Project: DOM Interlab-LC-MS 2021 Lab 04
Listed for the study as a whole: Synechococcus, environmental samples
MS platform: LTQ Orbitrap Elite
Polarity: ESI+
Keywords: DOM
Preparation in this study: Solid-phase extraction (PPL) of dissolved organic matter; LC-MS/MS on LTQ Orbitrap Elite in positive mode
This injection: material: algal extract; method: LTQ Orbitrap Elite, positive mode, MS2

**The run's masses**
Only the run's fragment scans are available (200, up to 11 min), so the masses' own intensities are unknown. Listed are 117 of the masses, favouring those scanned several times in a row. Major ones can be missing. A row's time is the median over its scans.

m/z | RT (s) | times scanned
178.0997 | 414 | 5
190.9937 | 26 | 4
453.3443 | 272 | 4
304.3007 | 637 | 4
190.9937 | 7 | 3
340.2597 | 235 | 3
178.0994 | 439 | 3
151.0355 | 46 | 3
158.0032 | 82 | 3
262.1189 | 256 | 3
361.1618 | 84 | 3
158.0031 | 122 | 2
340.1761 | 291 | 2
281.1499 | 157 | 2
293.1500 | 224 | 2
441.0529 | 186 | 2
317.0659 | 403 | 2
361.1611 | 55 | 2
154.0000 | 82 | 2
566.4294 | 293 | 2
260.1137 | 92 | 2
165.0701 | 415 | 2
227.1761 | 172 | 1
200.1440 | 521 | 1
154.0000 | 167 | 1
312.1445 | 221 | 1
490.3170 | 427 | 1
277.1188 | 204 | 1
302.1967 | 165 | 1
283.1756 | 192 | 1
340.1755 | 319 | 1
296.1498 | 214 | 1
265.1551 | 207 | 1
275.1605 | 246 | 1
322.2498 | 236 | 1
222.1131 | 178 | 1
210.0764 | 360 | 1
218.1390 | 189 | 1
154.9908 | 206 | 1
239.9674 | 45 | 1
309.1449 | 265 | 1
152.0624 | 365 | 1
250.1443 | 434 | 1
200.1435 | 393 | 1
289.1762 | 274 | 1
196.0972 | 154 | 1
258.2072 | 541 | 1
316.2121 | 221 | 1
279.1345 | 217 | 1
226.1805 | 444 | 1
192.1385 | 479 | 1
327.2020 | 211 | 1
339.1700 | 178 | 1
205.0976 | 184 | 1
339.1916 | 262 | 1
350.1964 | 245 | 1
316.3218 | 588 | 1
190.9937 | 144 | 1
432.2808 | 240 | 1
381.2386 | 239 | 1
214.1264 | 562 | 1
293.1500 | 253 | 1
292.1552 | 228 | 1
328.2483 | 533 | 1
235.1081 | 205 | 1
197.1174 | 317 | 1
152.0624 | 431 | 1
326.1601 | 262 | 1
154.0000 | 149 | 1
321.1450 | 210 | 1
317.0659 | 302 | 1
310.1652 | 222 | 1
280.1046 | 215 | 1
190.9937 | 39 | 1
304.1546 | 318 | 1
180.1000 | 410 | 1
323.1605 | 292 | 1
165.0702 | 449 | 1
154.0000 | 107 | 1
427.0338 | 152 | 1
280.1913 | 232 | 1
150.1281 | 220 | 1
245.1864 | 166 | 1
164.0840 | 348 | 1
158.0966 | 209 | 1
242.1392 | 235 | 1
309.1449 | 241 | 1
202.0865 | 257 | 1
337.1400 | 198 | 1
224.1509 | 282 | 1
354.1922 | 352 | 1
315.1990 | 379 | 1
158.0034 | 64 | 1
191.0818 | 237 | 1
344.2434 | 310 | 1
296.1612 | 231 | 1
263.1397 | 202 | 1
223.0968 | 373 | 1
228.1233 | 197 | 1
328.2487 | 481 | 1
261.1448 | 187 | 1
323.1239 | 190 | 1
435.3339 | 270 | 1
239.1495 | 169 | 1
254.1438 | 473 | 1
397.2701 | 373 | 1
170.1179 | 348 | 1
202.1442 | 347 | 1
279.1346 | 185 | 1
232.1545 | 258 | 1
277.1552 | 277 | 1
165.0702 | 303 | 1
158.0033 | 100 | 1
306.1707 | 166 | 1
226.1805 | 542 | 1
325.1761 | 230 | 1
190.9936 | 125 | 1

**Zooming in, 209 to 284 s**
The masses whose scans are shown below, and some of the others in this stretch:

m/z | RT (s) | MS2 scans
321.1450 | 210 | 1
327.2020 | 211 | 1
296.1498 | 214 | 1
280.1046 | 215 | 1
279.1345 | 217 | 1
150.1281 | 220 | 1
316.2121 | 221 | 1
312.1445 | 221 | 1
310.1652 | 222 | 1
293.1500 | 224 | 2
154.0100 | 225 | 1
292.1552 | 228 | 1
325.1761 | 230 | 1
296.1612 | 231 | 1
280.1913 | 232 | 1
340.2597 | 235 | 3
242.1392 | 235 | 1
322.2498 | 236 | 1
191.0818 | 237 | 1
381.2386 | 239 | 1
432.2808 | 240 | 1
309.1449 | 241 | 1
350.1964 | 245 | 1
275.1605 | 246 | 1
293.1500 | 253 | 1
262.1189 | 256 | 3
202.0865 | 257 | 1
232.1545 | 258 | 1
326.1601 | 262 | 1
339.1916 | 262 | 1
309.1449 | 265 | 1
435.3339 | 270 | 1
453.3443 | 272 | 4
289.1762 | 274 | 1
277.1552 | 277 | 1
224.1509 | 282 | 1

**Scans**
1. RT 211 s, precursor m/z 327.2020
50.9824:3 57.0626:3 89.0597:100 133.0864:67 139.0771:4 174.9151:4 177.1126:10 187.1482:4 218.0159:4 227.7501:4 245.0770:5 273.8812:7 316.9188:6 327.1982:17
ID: C14H30O8, seen as [M+H]+; assigned to heptaethylene glycol, OCCOCCOCCOCCOCCOCCOCCO. Estimated probability 0.95. Class: Organooxygen compounds.
Assigned peaks:
  89.0597 C4H9O2+ (piece *CCOCCO)
  133.0864 C6H13O3+ (piece *CCOCCOCCO)
  177.1126 C8H17O4+ (piece *CCOCCOCCOCCO)
Chance of each structure for C14H30O8 [M+H]+:
  heptaethylene glycol, OCCOCCOCCOCCOCCOCCOCCO (95%)
  other (5%)

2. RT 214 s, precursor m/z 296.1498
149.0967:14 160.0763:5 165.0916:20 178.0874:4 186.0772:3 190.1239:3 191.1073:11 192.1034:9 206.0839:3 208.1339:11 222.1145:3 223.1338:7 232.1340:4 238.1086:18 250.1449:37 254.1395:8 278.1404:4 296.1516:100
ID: Ion C15H22NO5+, likely [M+H]+ of C15H21NO5; structure open. Estimated probability 0.92.
Assigned peaks:
  149.0967 C10H13O+ (C5H9NO4 lost)
  160.0763 C10H10NO+ (C5H12O4 lost)
  165.0916 C10H13O2+ (C5H9NO3 lost)
  178.0874 C10H12NO2+ (C5H10O3 lost)
  186.0772 C8H12NO4+ (C7H10O lost)
  190.1239 C12H16NO+ (C3H6O4 lost)
  191.1073 C12H15O2+ (C3H7NO3 lost)
  192.1034 C11H14NO2+ (C4H8O3 lost)
  208.1339 C12H18NO2+ (C3H4O3 lost)
  223.1338 C13H19O3+ (C2H3NO2 lost)
  232.1340 C14H18NO2+ (CH2O2 + H2O lost)
  238.1086 C12H16NO4+ (C3H6O lost)
  250.1449 C14H20NO3+ (CH2O2 lost)
  254.1395 C13H20NO4+ (C2H2O lost)
  278.1404 C15H20NO4+ (H2O lost)
  296.1516 C15H22NO5+ precursor

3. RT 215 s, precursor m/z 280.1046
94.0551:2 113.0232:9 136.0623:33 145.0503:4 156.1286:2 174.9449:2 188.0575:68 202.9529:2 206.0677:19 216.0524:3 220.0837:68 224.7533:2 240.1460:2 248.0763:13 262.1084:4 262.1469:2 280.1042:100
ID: Ion C11H14N5O4+, likely [M+H]+ of C11H13N5O4; structure open. Estimated probability 0.96. Class: Carboxylic acids and derivatives.
Assigned peaks:
  113.0232 C5H5O3+ (C6H9N5O lost)
  136.0623 C5H6N5+ (C6H8O4 lost)
  145.0503 C6H9O4+ (C5H5N5 lost)
  188.0575 C8H6N5O+ (C3H8O3 lost)
  206.0677 C8H8N5O2+ (C3H6O2 lost)
  216.0524 C9H6N5O2+
  220.0837 C9H10N5O2+ (C2H4O2 lost)
  280.1042 C11H14N5O4+ precursor
Chance of each structure for C11H13N5O4 [M+H]+:
  COC(=O)CC(Nc1ncnc2nc[nH]c12)C(=O)OC (in silico) (17%)
  other (83%)

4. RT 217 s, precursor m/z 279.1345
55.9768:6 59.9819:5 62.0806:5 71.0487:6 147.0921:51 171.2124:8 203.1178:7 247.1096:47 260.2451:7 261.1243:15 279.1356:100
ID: [M+H]+ of C14H18N2O4; best candidate, uncertain: alpha-ribazole, Cc1cc2ncn(C3OC(CO)C(O)C3O)c2cc1C. Estimated probability 0.66. Class: Nucleoside and nucleotide analogues.
Assigned peaks:
  71.0487 C4H7O+
  147.0921 C9H11N2+ (C5H8O4 lost)
  203.1178 C12H15N2O+ (C2H4O3 lost)
  261.1243 C14H17N2O3+ (H2O lost)
  279.1356 C14H19N2O4+ precursor
Chance of each structure for C14H18N2O4 [M+H]+:
  alpha-ribazole, Cc1cc2ncn(C3OC(CO)C(O)C3O)c2cc1C (66%)
  other (34%)

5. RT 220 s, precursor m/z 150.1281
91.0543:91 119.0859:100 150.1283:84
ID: Composition C10H16N+; not identified further. Estimated probability 1.00. Class: Benzene and substituted derivatives.
Assigned peaks:
  91.0543 C7H7+ (C3H9N lost)
  119.0859 C9H11+ (CH5N lost)
  150.1283 C10H16N+ precursor

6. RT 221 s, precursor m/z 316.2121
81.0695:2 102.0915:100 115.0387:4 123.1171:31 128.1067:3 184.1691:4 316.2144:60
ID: Ion C16H30NO5+, likely [M+H]+ of C16H29NO5; structure open. Estimated probability 0.90. Class: Fatty Acyls.
Assigned peaks:
  102.0915 C5H12NO+
  123.1171 C9H15+ (C7H15NO5 lost)
  316.2144 C16H30NO5+ precursor
Chance of each structure for C16H29NO5 [M+H]+:
  COC(=O)CCC(=O)OCCN1C(C)(C)CC(O)CC1(C)C (11%)
  CC1(C)CC(OC(=O)CCCC(=O)O)CC(C)(C)N1CCO (in silico) (3%)
  COC(=O)CCC(=O)OC1CC(C)(C)N(CCO)C(C)(C)C1 (in silico) (3%)
  other (83%)

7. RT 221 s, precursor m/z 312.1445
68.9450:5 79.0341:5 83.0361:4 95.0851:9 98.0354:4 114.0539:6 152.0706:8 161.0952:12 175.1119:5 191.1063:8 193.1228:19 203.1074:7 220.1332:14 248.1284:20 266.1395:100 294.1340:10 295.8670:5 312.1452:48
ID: Formula C15H21NO6, ion [M+H]+. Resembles 3-Pyrrolidineacetic acid, 2-carboxy-4-[(1Z,3E,5R)-5-carboxy-1-methyl-1,3-hexadien-1-yl]-, (2S,3S,4S)- (C1(C(C)=CC=CC(C)C(=O)O)CNC(C(=O)O)C1CC(=O)O) but not peak for peak; possibly an isomer. Class: Organic acids and derivatives / Carboxylic acids and derivatives.
Assigned peaks:
  95.0851 C7H11+
  152.0706 C8H10NO2+ (C7H12O4 lost)
  175.1119 C12H15O+ (C3H7NO5 lost)
  191.1063 C12H15O2+ (C3H7NO4 lost)
  193.1228 C12H17O2+ (C3H5NO4 lost)
  203.1074 C13H15O2+ (C2H7NO4 lost)
  220.1332 C13H18NO2+ (C2H4O4 lost)
  248.1284 C14H18NO3+ (CH2O2 + H2O lost)
  266.1395 C14H20NO4+ (CH2O2 lost)
  294.1340 C15H20NO5+ (H2O lost)
  312.1452 C15H22NO6+ precursor

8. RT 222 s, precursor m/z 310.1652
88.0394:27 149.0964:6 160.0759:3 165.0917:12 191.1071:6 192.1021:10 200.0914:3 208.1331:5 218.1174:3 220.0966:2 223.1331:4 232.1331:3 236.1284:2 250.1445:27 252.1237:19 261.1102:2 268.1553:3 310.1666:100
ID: Composition C16H24NO5+; not identified further. Estimated probability 1.00.
Assigned peaks:
  88.0394 C3H6NO2+
  149.0964 C10H13O+ (C6H11NO4 lost)
  160.0759 C10H10NO+ (C6H14O4 lost)
  165.0917 C10H13O2+ (C6H11NO3 lost)
  191.1071 C12H15O2+ (C4H9NO3 lost)
  192.1021 C11H14NO2+ (C5H10O3 lost)
  200.0914 C9H14NO4+ (C7H10O lost)
  208.1331 C12H18NO2+ (C4H6O3 lost)
  218.1174 C13H16NO2+ (C3H8O3 lost)
  220.0966 C12H14NO3+ (C4H10O2 lost)
  223.1331 C13H19O3+ (C3H5NO2 lost)
  232.1331 C14H18NO2+ (C2H6O3 lost)
  236.1284 C13H18NO3+ (C3H6O2 lost)
  250.1445 C14H20NO3+ (C2H4O2 lost)
  252.1237 C13H18NO4+ (C3H6O lost)
  268.1553 C14H22NO4+ (C2H2O lost)
  310.1666 C16H24NO5+ precursor

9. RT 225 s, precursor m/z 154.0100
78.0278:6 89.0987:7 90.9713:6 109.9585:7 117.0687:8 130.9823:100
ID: Likely inorganic or metal-containing ion. Estimated probability 0.65.

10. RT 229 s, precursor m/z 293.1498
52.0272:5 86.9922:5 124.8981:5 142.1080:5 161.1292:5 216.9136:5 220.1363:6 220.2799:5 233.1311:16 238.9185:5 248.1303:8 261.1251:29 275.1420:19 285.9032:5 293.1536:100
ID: Losses from the precursor: CH4O to 261.1251. Small ions: 161.1292 C7H17N2O2+. No formula scored well. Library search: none.

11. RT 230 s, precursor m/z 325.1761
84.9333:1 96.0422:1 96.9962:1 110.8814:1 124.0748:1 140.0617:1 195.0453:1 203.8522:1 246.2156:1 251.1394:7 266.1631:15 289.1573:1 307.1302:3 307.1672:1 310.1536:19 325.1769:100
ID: Best ion formula, uncertain: C16H25N2O5+. This spectrum alone may not be enough to confirm it. Estimated probability 0.65.
Assigned peaks:
  251.1394 C13H19N2O3+ (C3H6O2 lost)
  266.1631 C14H22N2O3+•
  307.1672 C16H23N2O4+ (H2O lost)
  310.1536 C15H22N2O5+•
  325.1769 C16H25N2O5+ precursor

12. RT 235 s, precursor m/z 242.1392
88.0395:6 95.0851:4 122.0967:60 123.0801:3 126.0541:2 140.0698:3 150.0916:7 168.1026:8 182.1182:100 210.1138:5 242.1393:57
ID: [M+H]+ of C12H19NO4; best candidate, uncertain: C=C(C)C1CNC(C(=O)OC)C1CC(=O)OC. Estimated probability 0.62. Class: Carboxylic acids and derivatives.
Assigned peaks:
  88.0395 C3H6NO2+ (C9H14O2 lost)
  95.0851 C7H11+ (C5H9NO4 lost)
  122.0967 C8H12N+ (C4H8O4 lost)
  150.0916 C9H12NO+ (C3H8O3 lost)
  168.1026 C9H14NO2+ (C3H6O2 lost)
  182.1182 C10H16NO2+ (C2H4O2 lost)
  210.1138 C11H16NO3+ (CH4O lost)
  242.1393 C12H20NO4+ precursor
Chance of each structure for C12H19NO4 [M+H]+:
  C=C(C)C1CNC(C(=O)OC)C1CC(=O)OC (62%)
  other (38%)

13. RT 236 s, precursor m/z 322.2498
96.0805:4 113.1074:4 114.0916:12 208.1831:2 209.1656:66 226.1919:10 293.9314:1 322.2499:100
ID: Best ion formula, uncertain: C18H32N3O2+. Estimated probability 0.83.
Assigned peaks:
  96.0805 C6H10N+
  113.1074 C6H13N2+
  114.0916 C6H12NO+
  209.1656 C12H21N2O+ (C6H11NO lost)
  226.1919 C12H24N3O+ (C6H8O lost)
  322.2499 C18H32N3O2+ precursor

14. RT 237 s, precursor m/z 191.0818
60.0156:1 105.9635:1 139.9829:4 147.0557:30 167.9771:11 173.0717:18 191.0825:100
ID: Composition C10H11N2O2+; not identified further. Estimated probability 1.00.
Assigned peaks:
  147.0557 C8H7N2O+ (C2H4O lost)
  173.0717 C10H9N2O+ (H2O lost)
  191.0825 C10H11N2O2+ precursor
Chance of each structure for C10H10N2O2 [M+H]+:
  3-(2-Hydroxyethyl)quinazolin-4(3H)-one, O=c1c2ccccc2ncn1CCO (10%)
  other (90%)

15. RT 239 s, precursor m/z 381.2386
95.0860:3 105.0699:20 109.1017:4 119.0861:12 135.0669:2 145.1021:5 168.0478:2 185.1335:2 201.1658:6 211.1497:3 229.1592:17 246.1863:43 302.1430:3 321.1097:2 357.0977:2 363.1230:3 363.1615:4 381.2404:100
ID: Small ions: 145.1021 C11H13+, 119.0861 C9H11+, 109.1017 C8H13+, 105.0699 C8H9+, 95.0860 C7H11+. Candidate ion formulas, none certain: C20H33N2O5+ 0.50. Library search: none.

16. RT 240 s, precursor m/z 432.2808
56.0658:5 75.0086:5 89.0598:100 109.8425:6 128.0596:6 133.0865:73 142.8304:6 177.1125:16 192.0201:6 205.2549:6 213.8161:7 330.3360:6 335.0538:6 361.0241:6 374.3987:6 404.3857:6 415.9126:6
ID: Small ions: 133.0865 C6H13O3+, 89.0598 C4H9O2+, 75.0086 C2H3O3+. Commonly read as 133.0865 (polyethylene glycol unit), 89.0598 (polyethylene glycol unit), though other structures fit. No formula scored well. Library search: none.

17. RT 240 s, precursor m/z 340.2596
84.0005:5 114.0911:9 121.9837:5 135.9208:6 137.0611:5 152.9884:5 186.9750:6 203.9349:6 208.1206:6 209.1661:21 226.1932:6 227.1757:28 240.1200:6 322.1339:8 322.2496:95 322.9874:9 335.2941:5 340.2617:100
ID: Best ion formula, uncertain: C18H34N3O3+. This ion alone may not settle the call. Estimated probability 0.75.
Assigned peaks:
  114.0911 C6H12NO+
  137.0611 C8H9O2+
  209.1661 C12H21N2O+ (C6H13NO2 lost)
  227.1757 C12H23N2O2+ (C6H11NO lost)
  322.2496 C18H32N3O2+ (H2O lost)
  340.2617 C18H34N3O3+ precursor

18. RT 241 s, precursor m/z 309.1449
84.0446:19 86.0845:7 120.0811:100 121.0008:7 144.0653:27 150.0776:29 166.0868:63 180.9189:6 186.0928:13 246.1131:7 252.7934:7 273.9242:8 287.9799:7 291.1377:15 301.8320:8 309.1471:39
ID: Ion C15H21N2O5+, likely [M+H]+ of C15H20N2O5; structure open. Estimated probability 0.95. Class: Carboxylic acids and derivatives.
Assigned peaks:
  84.0446 C4H6NO+
  120.0811 C8H10N+ (C7H11NO5 lost)
  144.0653 C6H10NO3+ (C9H11NO2 lost)
  166.0868 C9H12NO2+ (C6H9NO3 lost)
  186.0928 C12H12NO+ (C3H9NO4 lost)
  246.1131 C14H16NO3+ (CH5NO2 lost)
  309.1471 C15H21N2O5+ precursor
Chance of each structure for C15H20N2O5 [M+H]+:
  COC(=O)C(N)CCC(=O)NC(Cc1ccccc1)C(=O)O (in silico) (16%)
  other (84%)

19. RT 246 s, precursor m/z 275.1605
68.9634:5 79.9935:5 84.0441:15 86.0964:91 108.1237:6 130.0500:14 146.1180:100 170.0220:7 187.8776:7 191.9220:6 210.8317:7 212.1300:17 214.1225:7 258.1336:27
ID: Ion C12H23N2O5+, likely [M+H]+ of C12H22N2O5; structure open. Estimated probability 0.98. Class: Carboxylic acids and derivatives.
Assigned peaks:
  84.0441 C4H6NO+ (C8H17NO4 lost)
  86.0964 C5H12N+ (C7H11NO5 lost)
  130.0500 C5H8NO3+ (C7H15NO2 lost)
  146.1180 C7H16NO2+ (C5H7NO3 lost)
  258.1336 C12H20NO5+ (NH3 lost)
Chance of each structure for C12H22N2O5 [M+H]+:
  COC(=O)C(CC(C)C)NC(=O)CCC(N)C(=O)O (in silico) (23%)
  other (77%)

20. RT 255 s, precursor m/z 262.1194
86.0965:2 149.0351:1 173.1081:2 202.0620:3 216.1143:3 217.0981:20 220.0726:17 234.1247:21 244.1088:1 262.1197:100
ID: Neutral formula C13H15N3O3 ([M+H]+); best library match Imazapyr, SMILES CC(C)C1(C)N=C(c2ncccc2C(=O)O)NC1=O.
Assigned peaks:
  86.0965 C5H12N+ (C8H4N2O3 lost)
  173.1081 C11H13N2+ (C2H3NO3 lost)
  202.0620 C10H8N3O2+ (C3H8O lost)
  216.1143 C12H14N3O+ (CH2O2 lost)
  217.0981 C12H13N2O2+ (CH3NO lost)
  220.0726 C10H10N3O3+ (C3H6 lost)
  234.1247 C12H16N3O2+ (CO lost)
  244.1088 C13H14N3O2+ (H2O lost)
  262.1197 C13H16N3O3+ precursor

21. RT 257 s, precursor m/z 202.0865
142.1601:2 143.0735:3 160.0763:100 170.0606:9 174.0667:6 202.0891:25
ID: Composition C12H12NO2+; not identified further. Estimated probability 1.00. Class: Indoles and derivatives.
Assigned peaks:
  160.0763 C10H10NO+ (C2H2O lost)
  170.0606 C11H8NO+ (CH4O lost)
  202.0891 C12H12NO2+ precursor

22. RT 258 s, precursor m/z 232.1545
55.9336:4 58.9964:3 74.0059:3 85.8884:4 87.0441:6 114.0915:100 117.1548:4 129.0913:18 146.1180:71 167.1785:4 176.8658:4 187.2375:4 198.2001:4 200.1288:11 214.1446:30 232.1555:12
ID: Composition C11H22NO4+; not identified further. Estimated probability 1.00. Class: Fatty Acyls.
Assigned peaks:
  87.0441 C4H7O2+ (C7H15NO2 lost)
  114.0915 C6H12NO+ (C5H10O3 lost)
  129.0913 C7H13O2+ (C4H9NO2 lost)
  146.1180 C7H16NO2+ (C4H6O2 lost)
  200.1288 C10H18NO3+ (CH4O lost)
  214.1446 C11H20NO3+ (H2O lost)
  232.1555 C11H22NO4+ precursor

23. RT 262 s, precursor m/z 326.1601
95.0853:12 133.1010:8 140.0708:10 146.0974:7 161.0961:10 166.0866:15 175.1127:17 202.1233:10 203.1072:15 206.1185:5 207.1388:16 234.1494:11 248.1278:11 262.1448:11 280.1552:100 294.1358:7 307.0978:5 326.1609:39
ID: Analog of 3-Pyrrolidineacetic acid, 2-carboxy-4-[(1Z,3E,5R)-5-carboxy-1-methyl-1,3-hexadien-1-yl]-, (2S,3S,4S)- (CC(=CC=CC(C)C(=O)O)C1CNC(C(=O)O)C1CC(=O)O); mass difference +14.0157, +CH2. 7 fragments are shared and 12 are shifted. Likely C16H23NO6, observed as [M+H]+. The formula is firmer than the structure.
Assigned peaks:
  95.0853 C7H11+
  133.1010 C10H13+ (C6H11NO6 lost)
  140.0708 C7H10NO2+ (C9H14O4 lost)
  146.0974 C10H12N+ (C6H12O6 lost)
  161.0961 C11H13O+ (C5H11NO5 lost)
  166.0866 C9H12NO2+ (C7H12O4 lost)
  175.1127 C12H15O+ (C4H9NO5 lost)
  202.1233 C13H16NO+ (C3H8O5 lost)
  203.1072 C13H15O2+ (C3H9NO4 lost)
  206.1185 C12H16NO2+ (C4H8O4 lost)
  207.1388 C13H19O2+ (C3H5NO4 lost)
  234.1494 C14H20NO2+ (C2H4O4 lost)
  248.1278 C14H18NO3+ (C2H6O3 lost)
  262.1448 C15H20NO3+ (CH2O2 + H2O lost)
  280.1552 C15H22NO4+ (CH2O2 lost)
  326.1609 C16H24NO6+ precursor

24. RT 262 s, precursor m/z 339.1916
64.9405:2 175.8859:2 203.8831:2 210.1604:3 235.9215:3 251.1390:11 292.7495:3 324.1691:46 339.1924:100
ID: Candidate ion formulas, none certain: C17H27N2O5+ 0.15. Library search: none.

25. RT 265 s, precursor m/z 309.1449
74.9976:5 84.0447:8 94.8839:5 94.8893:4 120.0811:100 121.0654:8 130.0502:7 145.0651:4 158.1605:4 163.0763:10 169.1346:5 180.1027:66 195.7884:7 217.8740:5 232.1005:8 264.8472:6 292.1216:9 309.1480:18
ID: Ion C15H21N2O5+, likely [M+H]+ of C15H20N2O5; structure open. Estimated probability 0.97. Class: Carboxylic acids and derivatives.
Assigned peaks:
  84.0447 C4H6NO+
  120.0811 C8H10N+ (C7H11NO5 lost)
  121.0654 C8H9O+ (C7H12N2O4 lost)
  130.0502 C5H8NO3+ (C10H13NO2 lost)
  145.0651 C10H9O+ (C5H12N2O4 lost)
  163.0763 C10H11O2+ (C5H10N2O3 lost)
  169.1346 C9H17N2O+ (C6H4O4 lost)
  180.1027 C10H14NO2+ (C5H7NO3 lost)
  309.1480 C15H21N2O5+ precursor
Chance of each structure for C15H20N2O5 [M+H]+:
  COC(=O)C(Cc1ccccc1)NC(=O)CCC(N)C(=O)O (in silico) (23%)
  other (77%)

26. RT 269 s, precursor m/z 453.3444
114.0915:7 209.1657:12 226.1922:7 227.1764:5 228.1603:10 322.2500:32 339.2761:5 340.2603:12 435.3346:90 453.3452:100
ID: [M+H]+ of C24H44N4O4; best candidate, uncertain: O=C1CCCCCNC(=O)CCCCCNC(=O)CCCCCNC(=O)CCCCCN1. Estimated probability 0.64. Class: Lactams.
Assigned peaks:
  114.0915 C6H12NO+
  209.1657 C12H21N2O+
  226.1922 C12H24N3O+
  227.1764 C12H23N2O2+
  228.1603 C12H22NO3+
  322.2500 C18H32N3O2+ (C6H13NO2 lost)
  339.2761 C18H35N4O2+ (C6H10O2 lost)
  340.2603 C18H34N3O3+ (C6H11NO lost)
  435.3346 C24H43N4O3+ (H2O lost)
  453.3452 C24H45N4O4+ precursor
Chance of each structure for C24H44N4O4 [M+H]+:
  O=C1CCCCCNC(=O)CCCCCNC(=O)CCCCCNC(=O)CCCCCN1 (64%)
  other (36%)

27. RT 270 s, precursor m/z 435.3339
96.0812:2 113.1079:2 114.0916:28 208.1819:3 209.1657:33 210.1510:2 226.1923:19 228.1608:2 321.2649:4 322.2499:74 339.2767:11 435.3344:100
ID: Comes out with scan 26, and together they fit one molecule, C24H44N4O4, as [M+H]+ there and [M+H-H2O]+ here. So this ion is probably C24H43N4O3+.
Assigned peaks:
  114.0916 C6H12NO+
  209.1657 C12H21N2O+
  226.1923 C12H24N3O+
  321.2649 C18H33N4O+ (C6H10O2 lost)
  322.2499 C18H32N3O2+ (C6H11NO lost)
  339.2767 C18H35N4O2+ (C6H8O lost)
  435.3344 C24H43N4O3+ precursor

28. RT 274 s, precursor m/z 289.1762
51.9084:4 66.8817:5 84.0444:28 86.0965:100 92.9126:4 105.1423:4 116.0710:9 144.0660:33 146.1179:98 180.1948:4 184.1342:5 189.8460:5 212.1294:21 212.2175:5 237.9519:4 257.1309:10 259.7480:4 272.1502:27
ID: Ion C13H25N2O5+, likely [M+H]+ of C13H24N2O5; structure open. Estimated probability 0.98. Class: Carboxylic acids and derivatives.
Assigned peaks:
  84.0444 C4H6NO+
  86.0965 C5H12N+
  116.0710 C5H10NO2+ (C8H15NO3 lost)
  144.0660 C6H10NO3+ (C7H15NO2 lost)
  146.1179 C7H16NO2+ (C6H9NO3 lost)
  184.1342 C10H18NO2+ (C3H7NO3 lost)
  212.1294 C11H18NO3+ (C2H7NO2 lost)
  272.1502 C13H22NO5+ (NH3 lost)
Chance of each structure for C13H24N2O5 [M+H]+:
  COC(=O)C(N)CCC(=O)NC(CC(C)C)C(=O)OC (in silico) (13%)
  other (87%)

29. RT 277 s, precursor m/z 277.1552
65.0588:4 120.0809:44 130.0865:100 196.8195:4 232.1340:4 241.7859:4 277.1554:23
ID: Ion C15H21N2O3+, likely [M+H]+ of C15H20N2O3; structure open. Estimated probability 0.86. Class: Carboxylic acids and derivatives.
Assigned peaks:
  120.0809 C8H10N+ (C7H11NO3 lost)
  130.0865 C6H12NO2+ (C9H9NO lost)
  277.1554 C15H21N2O3+ precursor

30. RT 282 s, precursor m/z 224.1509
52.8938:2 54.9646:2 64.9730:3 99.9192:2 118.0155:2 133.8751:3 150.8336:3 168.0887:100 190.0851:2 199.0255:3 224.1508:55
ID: Losses from the precursor: C4H8 to 168.0887. No formula scored well. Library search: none.

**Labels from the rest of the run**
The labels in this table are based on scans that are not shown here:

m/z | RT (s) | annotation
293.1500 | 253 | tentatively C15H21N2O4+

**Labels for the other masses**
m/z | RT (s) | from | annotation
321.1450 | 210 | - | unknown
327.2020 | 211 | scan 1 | heptaethylene glycol, C14H30O8 [M+H]+, usually a lab contaminant
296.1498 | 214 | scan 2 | probably C15H21NO5 [M+H]+
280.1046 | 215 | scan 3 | probably C11H13N5O4 [M+H]+
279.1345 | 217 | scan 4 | tentatively alpha-ribazole, C14H18N2O4 [M+H]+
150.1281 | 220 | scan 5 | C10H16N+
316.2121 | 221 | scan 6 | probably C16H29NO5 [M+H]+
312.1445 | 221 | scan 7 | tentatively 3-Pyrrolidineacetic acid, 2-carboxy-4-[(1Z,3E,5R)-5-carboxy-1-methyl-1,3-hexadien-1-yl]-, (2S,3S,4S)- or an isomer, C15H21NO6 [M+H]+
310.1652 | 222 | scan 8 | C16H24NO5+
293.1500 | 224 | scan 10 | unknown
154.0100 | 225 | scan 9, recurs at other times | probably an inorganic or metal-containing ion (perhaps background, or a peak's tail)
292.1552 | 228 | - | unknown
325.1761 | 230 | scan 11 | tentatively C16H25N2O5+
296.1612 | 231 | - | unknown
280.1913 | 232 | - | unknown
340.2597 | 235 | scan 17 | tentatively C18H34N3O3+
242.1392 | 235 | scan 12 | tentatively C=C(C)C1CNC(C(=O)OC)C1CC(=O)OC, C12H19NO4 [M+H]+
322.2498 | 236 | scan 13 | tentatively C18H32N3O2+
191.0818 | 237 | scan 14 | C10H11N2O2+
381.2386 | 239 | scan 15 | unknown
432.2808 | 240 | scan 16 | unknown
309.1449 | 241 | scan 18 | probably C15H20N2O5 [M+H]+
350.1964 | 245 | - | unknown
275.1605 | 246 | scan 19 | probably C12H22N2O5 [M+H]+
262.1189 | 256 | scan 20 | putatively Imazapyr, C13H15N3O3 [M+H]+
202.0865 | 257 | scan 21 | C12H12NO2+
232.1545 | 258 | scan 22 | C11H22NO4+
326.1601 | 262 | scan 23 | probably C16H23NO6 [M+H]+
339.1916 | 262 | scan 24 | unknown
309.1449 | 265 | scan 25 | probably C15H20N2O5 [M+H]+
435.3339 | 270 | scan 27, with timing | probably [M+H-H2O]+ of the molecule that gives 453.3443 (tentatively O=C1CCCCCNC(=O)CCCCCNC(=O)CCCCCNC(=O)CCCCCN1), usually a lab contaminant
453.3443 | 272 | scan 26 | tentatively O=C1CCCCCNC(=O)CCCCCNC(=O)CCCCCNC(=O)CCCCCN1, C24H44N4O4 [M+H]+, usually a lab contaminant
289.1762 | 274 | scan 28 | probably C13H24N2O5 [M+H]+
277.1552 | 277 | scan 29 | probably C15H20N2O3 [M+H]+
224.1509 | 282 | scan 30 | unknown

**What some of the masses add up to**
- At 272 s, 2 masses probably come from one molecule, tentatively O=C1CCCCCNC(=O)CCCCCNC(=O)CCCCCNC(=O)CCCCCN1 (C24H44N4O4), usually a lab contaminant: 453.3443 [M+H]+ and 435.3339 [M+H-H2O]+.